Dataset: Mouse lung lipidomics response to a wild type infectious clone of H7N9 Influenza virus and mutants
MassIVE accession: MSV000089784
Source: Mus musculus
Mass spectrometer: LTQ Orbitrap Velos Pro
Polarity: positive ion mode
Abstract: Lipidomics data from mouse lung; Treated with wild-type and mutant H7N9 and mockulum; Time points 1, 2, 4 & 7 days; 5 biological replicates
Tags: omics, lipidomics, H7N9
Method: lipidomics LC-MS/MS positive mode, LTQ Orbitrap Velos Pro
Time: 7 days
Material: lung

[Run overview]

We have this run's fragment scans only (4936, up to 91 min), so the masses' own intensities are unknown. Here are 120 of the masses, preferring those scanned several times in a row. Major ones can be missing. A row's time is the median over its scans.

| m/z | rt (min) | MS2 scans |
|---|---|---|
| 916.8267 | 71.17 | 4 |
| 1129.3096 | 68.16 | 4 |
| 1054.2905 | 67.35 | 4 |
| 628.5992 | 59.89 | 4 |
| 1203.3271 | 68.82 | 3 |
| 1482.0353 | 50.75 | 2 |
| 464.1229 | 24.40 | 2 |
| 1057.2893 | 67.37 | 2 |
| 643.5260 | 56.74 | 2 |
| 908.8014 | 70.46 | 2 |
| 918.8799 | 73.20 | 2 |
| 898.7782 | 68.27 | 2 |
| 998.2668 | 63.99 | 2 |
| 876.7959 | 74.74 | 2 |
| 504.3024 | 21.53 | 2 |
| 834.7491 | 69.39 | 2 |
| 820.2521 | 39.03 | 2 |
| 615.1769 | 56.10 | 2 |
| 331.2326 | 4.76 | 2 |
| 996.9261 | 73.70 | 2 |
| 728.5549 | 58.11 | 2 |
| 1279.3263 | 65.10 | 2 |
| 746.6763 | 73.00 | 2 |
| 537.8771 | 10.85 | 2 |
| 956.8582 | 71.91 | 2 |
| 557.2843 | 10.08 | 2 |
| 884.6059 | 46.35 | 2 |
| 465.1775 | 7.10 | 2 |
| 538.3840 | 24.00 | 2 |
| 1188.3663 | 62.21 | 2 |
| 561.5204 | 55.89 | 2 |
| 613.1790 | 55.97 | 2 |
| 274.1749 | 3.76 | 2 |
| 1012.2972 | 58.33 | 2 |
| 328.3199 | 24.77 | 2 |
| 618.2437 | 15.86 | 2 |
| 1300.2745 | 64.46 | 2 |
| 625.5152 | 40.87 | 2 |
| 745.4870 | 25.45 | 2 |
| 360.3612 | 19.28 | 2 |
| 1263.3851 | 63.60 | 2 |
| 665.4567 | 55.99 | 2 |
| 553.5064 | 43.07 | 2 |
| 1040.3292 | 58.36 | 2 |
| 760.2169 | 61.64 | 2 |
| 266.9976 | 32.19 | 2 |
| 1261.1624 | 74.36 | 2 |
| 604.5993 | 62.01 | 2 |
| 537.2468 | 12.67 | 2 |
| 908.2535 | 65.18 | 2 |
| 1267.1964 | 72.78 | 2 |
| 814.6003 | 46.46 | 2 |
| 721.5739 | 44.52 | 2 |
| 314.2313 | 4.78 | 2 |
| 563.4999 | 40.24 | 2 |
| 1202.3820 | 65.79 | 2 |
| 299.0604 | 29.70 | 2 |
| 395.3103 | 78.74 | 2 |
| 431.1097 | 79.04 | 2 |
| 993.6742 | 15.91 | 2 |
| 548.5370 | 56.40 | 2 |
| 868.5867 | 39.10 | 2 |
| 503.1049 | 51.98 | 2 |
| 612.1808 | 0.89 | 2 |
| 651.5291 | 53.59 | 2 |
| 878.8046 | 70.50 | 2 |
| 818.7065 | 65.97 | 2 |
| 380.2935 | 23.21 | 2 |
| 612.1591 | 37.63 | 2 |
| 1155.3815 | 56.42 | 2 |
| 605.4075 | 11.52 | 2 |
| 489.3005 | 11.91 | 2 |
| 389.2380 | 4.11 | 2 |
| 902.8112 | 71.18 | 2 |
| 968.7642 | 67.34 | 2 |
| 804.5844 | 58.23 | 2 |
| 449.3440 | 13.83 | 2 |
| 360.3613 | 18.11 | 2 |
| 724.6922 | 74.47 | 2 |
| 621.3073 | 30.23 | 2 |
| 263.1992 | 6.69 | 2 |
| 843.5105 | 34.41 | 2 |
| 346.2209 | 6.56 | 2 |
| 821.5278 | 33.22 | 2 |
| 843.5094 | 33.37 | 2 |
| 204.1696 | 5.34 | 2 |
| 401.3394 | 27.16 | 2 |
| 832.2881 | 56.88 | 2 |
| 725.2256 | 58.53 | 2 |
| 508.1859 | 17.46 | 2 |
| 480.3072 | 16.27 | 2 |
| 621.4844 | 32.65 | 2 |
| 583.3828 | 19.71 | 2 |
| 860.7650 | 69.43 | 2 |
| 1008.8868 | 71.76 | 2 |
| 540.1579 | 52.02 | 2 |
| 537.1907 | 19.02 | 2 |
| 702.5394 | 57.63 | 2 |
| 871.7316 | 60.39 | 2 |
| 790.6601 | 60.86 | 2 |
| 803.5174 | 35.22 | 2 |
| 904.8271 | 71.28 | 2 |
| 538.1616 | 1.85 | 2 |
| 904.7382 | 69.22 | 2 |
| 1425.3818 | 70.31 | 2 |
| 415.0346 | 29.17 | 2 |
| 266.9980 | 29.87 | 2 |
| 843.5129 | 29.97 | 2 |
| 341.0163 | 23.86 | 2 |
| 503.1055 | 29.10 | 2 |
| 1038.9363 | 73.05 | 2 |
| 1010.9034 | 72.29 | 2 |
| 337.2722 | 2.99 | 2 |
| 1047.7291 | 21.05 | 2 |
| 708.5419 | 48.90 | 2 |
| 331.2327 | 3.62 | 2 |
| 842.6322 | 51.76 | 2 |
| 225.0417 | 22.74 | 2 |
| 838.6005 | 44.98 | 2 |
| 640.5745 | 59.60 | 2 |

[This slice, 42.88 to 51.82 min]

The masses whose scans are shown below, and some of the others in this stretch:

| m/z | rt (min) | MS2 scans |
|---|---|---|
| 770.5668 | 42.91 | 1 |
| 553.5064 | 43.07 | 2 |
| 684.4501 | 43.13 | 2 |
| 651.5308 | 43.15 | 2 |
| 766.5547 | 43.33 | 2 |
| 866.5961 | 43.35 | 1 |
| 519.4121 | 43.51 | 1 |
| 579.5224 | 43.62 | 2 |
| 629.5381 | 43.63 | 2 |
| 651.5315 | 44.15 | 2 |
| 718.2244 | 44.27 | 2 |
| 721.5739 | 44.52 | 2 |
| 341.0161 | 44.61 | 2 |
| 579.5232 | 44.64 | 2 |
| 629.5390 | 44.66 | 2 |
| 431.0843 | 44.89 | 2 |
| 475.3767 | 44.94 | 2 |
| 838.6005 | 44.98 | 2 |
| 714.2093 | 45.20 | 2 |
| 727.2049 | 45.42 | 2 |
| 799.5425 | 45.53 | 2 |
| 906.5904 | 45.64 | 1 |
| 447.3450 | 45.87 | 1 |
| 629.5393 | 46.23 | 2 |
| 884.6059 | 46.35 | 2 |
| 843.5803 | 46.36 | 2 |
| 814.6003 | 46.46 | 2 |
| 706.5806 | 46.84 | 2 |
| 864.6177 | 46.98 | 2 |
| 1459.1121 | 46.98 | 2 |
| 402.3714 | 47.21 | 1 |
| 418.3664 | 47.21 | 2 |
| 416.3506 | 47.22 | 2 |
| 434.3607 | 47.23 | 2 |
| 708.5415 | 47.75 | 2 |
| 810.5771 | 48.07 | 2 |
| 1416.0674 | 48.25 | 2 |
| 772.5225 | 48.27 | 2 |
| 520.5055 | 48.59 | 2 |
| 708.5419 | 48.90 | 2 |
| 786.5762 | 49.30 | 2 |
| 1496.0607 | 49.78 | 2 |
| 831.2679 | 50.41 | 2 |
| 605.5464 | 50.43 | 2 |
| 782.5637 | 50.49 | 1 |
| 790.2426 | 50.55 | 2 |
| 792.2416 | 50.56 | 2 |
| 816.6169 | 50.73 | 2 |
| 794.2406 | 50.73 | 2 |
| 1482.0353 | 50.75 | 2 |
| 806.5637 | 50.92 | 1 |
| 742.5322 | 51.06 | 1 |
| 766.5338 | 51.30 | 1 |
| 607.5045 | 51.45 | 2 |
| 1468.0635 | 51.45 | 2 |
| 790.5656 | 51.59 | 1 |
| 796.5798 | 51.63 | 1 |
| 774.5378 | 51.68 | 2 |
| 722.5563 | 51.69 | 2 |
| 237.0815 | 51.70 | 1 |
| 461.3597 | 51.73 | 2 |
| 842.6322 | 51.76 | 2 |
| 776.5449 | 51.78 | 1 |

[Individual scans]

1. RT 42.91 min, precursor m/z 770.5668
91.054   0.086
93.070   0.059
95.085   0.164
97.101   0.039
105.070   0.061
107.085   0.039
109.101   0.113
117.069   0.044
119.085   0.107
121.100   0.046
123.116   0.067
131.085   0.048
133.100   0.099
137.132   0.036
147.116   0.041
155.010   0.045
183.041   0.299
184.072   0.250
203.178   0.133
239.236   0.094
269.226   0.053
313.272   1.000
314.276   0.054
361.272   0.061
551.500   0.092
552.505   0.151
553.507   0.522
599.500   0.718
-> Likely the lipid PE 38:3 (C43H80NO8P, [M+H]+). Confidence 0.83.
Peak assignments: m/z 91.054 C7H7+; m/z 93.070 C7H9+; m/z 95.085 C7H11+; m/z 105.070 C8H9+; m/z 109.101 C8H13+; m/z 117.069 C9H9+; m/z 119.085 C9H11+; m/z 121.100 C9H13+; m/z 123.116 C9H15+; m/z 131.085 C10H11+; m/z 133.100 C10H13+; m/z 147.116 C11H15+; m/z 155.010 C3H8O5P+; m/z 183.041 C5H12O5P+; m/z 184.072 C5H15NO4P+; m/z 203.178 C15H23+; m/z 239.236 C16H31O+; m/z 269.226 C20H29+; m/z 313.272 C19H37O3+; m/z 361.272 C23H37O3+; m/z 551.500 C35H67O4+; m/z 599.500 C39H67O4+

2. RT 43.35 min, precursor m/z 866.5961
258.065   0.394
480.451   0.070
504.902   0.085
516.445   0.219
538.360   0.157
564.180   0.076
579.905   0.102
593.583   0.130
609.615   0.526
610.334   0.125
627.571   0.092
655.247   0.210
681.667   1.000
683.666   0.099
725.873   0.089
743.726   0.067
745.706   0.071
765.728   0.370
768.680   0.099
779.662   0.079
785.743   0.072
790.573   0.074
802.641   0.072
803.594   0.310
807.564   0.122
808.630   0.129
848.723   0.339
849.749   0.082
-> Ion formula probably C47H85N3O9P+. Another ion of the same compound would help confirm this.

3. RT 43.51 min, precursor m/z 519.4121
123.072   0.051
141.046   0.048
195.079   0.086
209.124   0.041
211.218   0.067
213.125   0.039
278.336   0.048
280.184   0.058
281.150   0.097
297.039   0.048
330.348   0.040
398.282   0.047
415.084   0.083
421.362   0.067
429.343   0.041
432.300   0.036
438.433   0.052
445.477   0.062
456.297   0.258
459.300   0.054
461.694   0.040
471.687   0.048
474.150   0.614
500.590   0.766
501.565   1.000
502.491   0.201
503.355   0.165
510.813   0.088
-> Ion formula probably C31H55N2O4+. Another ion of the same compound would help confirm this. Much of the strong signal is not assigned to this ion.

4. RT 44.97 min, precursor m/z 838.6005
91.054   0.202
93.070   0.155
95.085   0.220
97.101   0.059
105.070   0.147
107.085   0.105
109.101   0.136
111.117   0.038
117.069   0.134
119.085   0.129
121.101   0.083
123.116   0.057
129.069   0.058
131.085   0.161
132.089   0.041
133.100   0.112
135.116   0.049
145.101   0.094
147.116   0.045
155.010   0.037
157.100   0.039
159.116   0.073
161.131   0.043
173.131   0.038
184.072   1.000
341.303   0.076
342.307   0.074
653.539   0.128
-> Small ions: 159.116 C12H15+, 145.101 C11H13+, 133.100 C10H13+, 131.085 C10H11+, 129.069 C10H9+, 123.116 C9H15+, 121.101 C9H13+, 119.085 C9H11+, 117.069 C9H9+, 109.101 C8H13+, 107.085 C8H11+, 105.070 C8H9+, 97.101 C7H13+, 95.085 C7H11+, 93.070 C7H9+, 91.054 C7H7+. Often a marker: 91.054 (benzyl or tropylium); isomers are possible.

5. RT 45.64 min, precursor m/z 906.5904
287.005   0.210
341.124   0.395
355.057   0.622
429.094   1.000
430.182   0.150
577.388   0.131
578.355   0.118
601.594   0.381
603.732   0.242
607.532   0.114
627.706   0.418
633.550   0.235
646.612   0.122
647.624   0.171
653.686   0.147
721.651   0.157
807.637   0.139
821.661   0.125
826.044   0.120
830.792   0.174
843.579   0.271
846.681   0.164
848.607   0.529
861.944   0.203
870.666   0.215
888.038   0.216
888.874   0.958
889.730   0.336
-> Ion formula probably C47H87NO13P+. The selected precursor is its M+2 isotope peak.

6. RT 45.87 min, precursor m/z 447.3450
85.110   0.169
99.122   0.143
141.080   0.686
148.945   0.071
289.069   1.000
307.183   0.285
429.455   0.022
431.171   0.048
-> Ion formula probably C28H47O4+. This scan alone may not settle the call. Much of the strong signal is not assigned to this ion.

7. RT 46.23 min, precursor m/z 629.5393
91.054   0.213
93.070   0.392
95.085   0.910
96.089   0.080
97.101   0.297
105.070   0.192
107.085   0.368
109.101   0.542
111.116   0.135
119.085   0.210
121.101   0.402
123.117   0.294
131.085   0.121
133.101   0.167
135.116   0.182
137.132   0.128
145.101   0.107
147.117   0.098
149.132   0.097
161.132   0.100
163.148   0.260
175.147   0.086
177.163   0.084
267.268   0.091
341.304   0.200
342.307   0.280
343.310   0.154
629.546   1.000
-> Small ions: 163.148 C12H19+, 161.132 C12H17+, 149.132 C11H17+, 147.117 C11H15+, 145.101 C11H13+, 137.132 C10H17+, 135.116 C10H15+, 133.101 C10H13+, 131.085 C10H11+, 123.117 C9H15+, 121.101 C9H13+, 119.085 C9H11+, 111.116 C8H15+, 109.101 C8H13+, 107.085 C8H11+, 105.070 C8H9+, 97.101 C7H13+, 95.085 C7H11+, 93.070 C7H9+, 91.054 C7H7+. Often a marker: 91.054 (benzyl or tropylium); isomers are possible.

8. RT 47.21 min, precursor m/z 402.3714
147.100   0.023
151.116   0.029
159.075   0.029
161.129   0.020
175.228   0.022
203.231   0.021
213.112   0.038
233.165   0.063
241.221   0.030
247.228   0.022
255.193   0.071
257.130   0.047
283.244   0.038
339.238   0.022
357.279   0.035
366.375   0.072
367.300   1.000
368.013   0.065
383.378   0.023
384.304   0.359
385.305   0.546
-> The ion is C27H48NO+. This scan alone may not settle the call. Much of the strong signal is not assigned to this ion.

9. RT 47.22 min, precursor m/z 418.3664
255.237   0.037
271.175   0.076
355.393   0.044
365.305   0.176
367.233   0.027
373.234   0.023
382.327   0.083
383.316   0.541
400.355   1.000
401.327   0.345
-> The ion is C27H48NO2+.

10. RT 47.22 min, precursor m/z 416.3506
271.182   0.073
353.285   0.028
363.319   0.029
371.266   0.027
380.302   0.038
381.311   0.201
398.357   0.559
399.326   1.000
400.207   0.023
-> Ion formula probably C27H46NO2+. Confidence 0.88.
Peak assignments: m/z 399.326 C27H43O2+ (NH3 lost)

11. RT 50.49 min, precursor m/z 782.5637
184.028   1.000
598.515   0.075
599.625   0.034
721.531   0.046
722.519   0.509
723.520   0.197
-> A weak lead: PC 36:4, C44H80NO8P, [M+H]+. This scan alone may not settle the call. Confidence 0.65.
Peak assignments: m/z 184.028 C8H9O3P+•; m/z 722.519 C42H75O7P+•

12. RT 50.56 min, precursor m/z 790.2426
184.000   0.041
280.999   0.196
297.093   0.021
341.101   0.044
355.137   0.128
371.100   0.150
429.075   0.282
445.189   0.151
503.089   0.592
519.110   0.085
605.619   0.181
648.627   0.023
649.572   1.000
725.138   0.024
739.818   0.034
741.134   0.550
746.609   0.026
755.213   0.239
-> Likely siloxane background ion. This scan alone may not settle the call. Confidence 0.93.

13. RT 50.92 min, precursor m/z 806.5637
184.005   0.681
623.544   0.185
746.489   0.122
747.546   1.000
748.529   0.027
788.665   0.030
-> Ion formula probably C46H81NO8P+. This scan alone may not settle the call. Much of the strong signal is not assigned to this ion.

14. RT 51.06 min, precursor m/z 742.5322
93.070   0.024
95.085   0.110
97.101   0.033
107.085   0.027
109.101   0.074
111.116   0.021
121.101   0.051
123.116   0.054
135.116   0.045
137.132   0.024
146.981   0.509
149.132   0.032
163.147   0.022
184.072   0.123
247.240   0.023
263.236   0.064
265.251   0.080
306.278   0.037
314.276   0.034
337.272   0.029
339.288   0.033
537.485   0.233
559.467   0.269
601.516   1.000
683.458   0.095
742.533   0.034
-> Ion formula probably C41H77NO8P+. Confidence 0.86. Likely class: Glycerophospholipids. This scan alone may not settle the call.
Peak assignments: m/z 95.085 C7H11+; m/z 109.101 C8H13+; m/z 121.101 C9H13+; m/z 123.116 C9H15+; m/z 135.116 C10H15+; m/z 184.072 C5H15NO4P+; m/z 263.236 C18H31O+; m/z 265.251 C18H33O+; m/z 537.485 C34H65O4+; m/z 601.516 C39H69O4+; m/z 742.533 precursor

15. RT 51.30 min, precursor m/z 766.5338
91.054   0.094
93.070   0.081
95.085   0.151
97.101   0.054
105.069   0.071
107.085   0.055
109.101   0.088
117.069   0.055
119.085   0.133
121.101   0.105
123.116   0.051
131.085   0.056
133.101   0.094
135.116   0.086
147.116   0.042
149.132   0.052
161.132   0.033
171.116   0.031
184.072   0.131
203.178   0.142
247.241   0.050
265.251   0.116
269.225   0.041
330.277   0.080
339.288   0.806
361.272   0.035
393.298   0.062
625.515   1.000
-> The ion is C43H77NO8P+. Confidence 1.00. Likely class: Glycerophospholipids.
Peak assignments: m/z 91.054 C7H7+; m/z 93.070 C7H9+; m/z 95.085 C7H11+; m/z 97.101 C7H13+; m/z 105.069 C8H9+; m/z 107.085 C8H11+; m/z 109.101 C8H13+; m/z 117.069 C9H9+; m/z 119.085 C9H11+; m/z 121.101 C9H13+; m/z 123.116 C9H15+; m/z 131.085 C10H11+; m/z 133.101 C10H13+; m/z 135.116 C10H15+; m/z 147.116 C11H15+; m/z 149.132 C11H17+; m/z 184.072 C5H15NO4P+; m/z 203.178 C15H23+; m/z 247.241 C18H31+; m/z 265.251 C18H33O+; m/z 269.225 C20H29+; m/z 330.277 C22H36NO+; m/z 339.288 C21H39O3+; m/z 393.298 C24H41O4+

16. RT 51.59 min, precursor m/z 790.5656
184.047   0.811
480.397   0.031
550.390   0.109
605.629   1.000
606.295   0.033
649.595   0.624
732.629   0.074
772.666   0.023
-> Ion formula probably C46H81NO7P+. This scan alone may not settle the call.

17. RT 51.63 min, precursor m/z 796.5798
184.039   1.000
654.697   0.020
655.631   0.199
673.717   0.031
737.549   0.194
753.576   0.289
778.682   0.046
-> Likely formula C45H82NO8P ([M+H]+, ion C45H83NO8P+). Confidence 0.86. Likely class: Glycerophospholipids.
Peak assignments: m/z 184.039 C11H6NO2+; m/z 737.549 C43H78O7P+ (C2H5NO lost); m/z 753.576 C44H82O7P+ (HNCO lost)

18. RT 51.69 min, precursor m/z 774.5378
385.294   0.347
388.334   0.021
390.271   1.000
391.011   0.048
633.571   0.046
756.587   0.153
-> The ion is C45H77NO7P+. This scan alone may not settle the call.

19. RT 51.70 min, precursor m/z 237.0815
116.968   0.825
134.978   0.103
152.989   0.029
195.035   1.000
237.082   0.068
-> Likely inorganic or metal-containing ion. Confidence 0.93.

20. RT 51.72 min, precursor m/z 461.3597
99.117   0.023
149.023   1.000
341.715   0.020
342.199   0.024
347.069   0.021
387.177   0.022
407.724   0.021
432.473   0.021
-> Ion formula probably C29H49O4+. Confidence 0.82.
Possible structures for C29H48O4 [M+H]+ (probability): 1-O-decyl 2-O-undecyl benzene-1,2-dicarboxylate, CCCCCCCCCCCOC(=O)c1ccccc1C(=O)OCCCCCCCCCC, p=16%; 1-O-decyl 2-O-(9-methyldecyl) benzene-1,2-dicarboxylate, CCCCCCCCCCOC(=O)c1ccccc1C(=O)OCCCCCCCCC(C)C, p=3%; 2-O-hexan-3-yl 1-O-pentadecyl benzene-1,2-dicarboxylate, CCCCCCCCCCCCCCCOC(=O)c1ccccc1C(=O)OC(CC)CCC, p=3%; something else, p=78%
Peak assignments: m/z 149.023 C8H5O3+

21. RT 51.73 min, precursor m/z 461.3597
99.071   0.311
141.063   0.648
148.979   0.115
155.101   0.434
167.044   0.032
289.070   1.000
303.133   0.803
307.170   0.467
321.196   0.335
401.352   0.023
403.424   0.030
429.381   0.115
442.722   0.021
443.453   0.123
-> Ion formula probably C29H49O4+. This scan alone may not settle the call. Much of the strong signal is not assigned to this ion.

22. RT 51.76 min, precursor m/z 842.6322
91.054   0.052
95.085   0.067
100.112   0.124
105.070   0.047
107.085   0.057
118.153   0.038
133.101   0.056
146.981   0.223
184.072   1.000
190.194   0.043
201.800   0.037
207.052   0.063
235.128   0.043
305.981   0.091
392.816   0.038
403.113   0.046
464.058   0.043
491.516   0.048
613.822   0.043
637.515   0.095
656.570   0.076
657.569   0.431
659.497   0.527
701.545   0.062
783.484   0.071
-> Small ions: 133.101 C10H13+, 107.085 C8H11+, 100.112 C6H14N+, 95.085 C7H11+, 91.054 C7H7+.

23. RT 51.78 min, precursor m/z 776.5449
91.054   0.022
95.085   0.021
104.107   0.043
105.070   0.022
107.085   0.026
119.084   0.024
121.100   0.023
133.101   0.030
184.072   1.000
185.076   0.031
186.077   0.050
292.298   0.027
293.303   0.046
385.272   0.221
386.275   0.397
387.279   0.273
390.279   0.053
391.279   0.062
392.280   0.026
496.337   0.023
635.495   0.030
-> Ion formula probably C45H77NO7P+. The selected precursor is its M+2 isotope peak. Confidence 0.62.

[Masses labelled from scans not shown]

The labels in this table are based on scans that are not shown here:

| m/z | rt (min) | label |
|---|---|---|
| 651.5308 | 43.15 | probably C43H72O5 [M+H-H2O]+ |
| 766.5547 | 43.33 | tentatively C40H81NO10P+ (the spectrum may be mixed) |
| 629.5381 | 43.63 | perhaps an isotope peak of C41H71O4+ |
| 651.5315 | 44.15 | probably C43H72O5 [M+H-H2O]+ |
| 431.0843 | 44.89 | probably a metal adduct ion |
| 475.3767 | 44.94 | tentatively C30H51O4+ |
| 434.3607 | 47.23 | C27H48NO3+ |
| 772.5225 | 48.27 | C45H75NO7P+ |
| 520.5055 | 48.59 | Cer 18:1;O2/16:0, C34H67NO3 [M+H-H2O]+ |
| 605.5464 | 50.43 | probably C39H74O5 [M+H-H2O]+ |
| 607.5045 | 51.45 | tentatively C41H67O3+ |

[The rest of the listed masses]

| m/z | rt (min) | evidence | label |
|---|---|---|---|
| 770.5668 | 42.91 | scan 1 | likely PE 38:3, C43H80NO8P [M+H]+ |
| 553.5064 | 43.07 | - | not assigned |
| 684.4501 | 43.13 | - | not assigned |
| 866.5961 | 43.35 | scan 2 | tentatively C47H85N3O9P+ |
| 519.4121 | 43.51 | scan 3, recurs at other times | tentatively C31H55N2O4+ (the spectrum may be mixed) (perhaps background, or a peak's tail) |
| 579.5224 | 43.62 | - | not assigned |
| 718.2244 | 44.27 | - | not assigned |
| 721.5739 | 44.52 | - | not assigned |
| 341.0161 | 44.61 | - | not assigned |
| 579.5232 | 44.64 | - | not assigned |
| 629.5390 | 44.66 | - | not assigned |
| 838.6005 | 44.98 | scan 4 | not assigned |
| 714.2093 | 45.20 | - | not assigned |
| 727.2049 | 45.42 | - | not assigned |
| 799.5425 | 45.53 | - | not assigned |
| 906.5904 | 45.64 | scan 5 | perhaps an isotope peak of C47H87NO13P+ |
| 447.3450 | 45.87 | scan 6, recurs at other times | tentatively C28H47O4+ (the spectrum may be mixed) (perhaps background, or a peak's tail) |
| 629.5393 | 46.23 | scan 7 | not assigned |
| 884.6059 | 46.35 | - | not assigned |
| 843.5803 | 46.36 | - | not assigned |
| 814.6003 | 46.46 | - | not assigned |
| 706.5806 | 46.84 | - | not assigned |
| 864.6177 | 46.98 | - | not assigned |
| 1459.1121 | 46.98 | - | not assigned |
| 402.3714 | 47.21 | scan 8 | probably C27H48NO+ (the spectrum may be mixed) |
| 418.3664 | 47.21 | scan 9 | probably C27H48NO2+ |
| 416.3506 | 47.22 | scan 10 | tentatively C27H46NO2+ |
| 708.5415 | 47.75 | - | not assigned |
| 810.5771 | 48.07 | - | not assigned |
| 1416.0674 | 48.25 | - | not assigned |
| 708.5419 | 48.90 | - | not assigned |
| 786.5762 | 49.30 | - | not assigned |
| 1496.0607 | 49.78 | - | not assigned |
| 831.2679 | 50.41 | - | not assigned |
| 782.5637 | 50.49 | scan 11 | tentatively PC 36:4, C44H80NO8P [M+H]+ |
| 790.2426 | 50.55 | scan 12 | probably a siloxane background ion |
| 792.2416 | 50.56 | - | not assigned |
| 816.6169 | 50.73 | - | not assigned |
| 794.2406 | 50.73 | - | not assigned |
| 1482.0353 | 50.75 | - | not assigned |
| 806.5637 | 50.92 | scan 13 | tentatively C46H81NO8P+ (the spectrum may be mixed) |
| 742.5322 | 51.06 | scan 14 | tentatively C41H77NO8P+ |
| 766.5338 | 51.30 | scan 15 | C43H77NO8P+ |
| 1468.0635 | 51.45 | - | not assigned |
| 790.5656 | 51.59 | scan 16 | tentatively C46H81NO7P+ |
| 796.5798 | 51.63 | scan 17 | probably C45H82NO8P [M+H]+ |
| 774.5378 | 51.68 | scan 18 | probably C45H77NO7P+ |
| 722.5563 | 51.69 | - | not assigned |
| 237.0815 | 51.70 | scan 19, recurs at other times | probably an inorganic or metal-containing ion (perhaps background, or a peak's tail) |
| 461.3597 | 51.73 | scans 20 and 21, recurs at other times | tentatively C29H49O4+ (perhaps background, or a peak's tail) |
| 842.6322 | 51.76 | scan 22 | not assigned |
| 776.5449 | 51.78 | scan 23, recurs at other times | perhaps an isotope peak of C45H77NO7P+ (perhaps background, or a peak's tail) |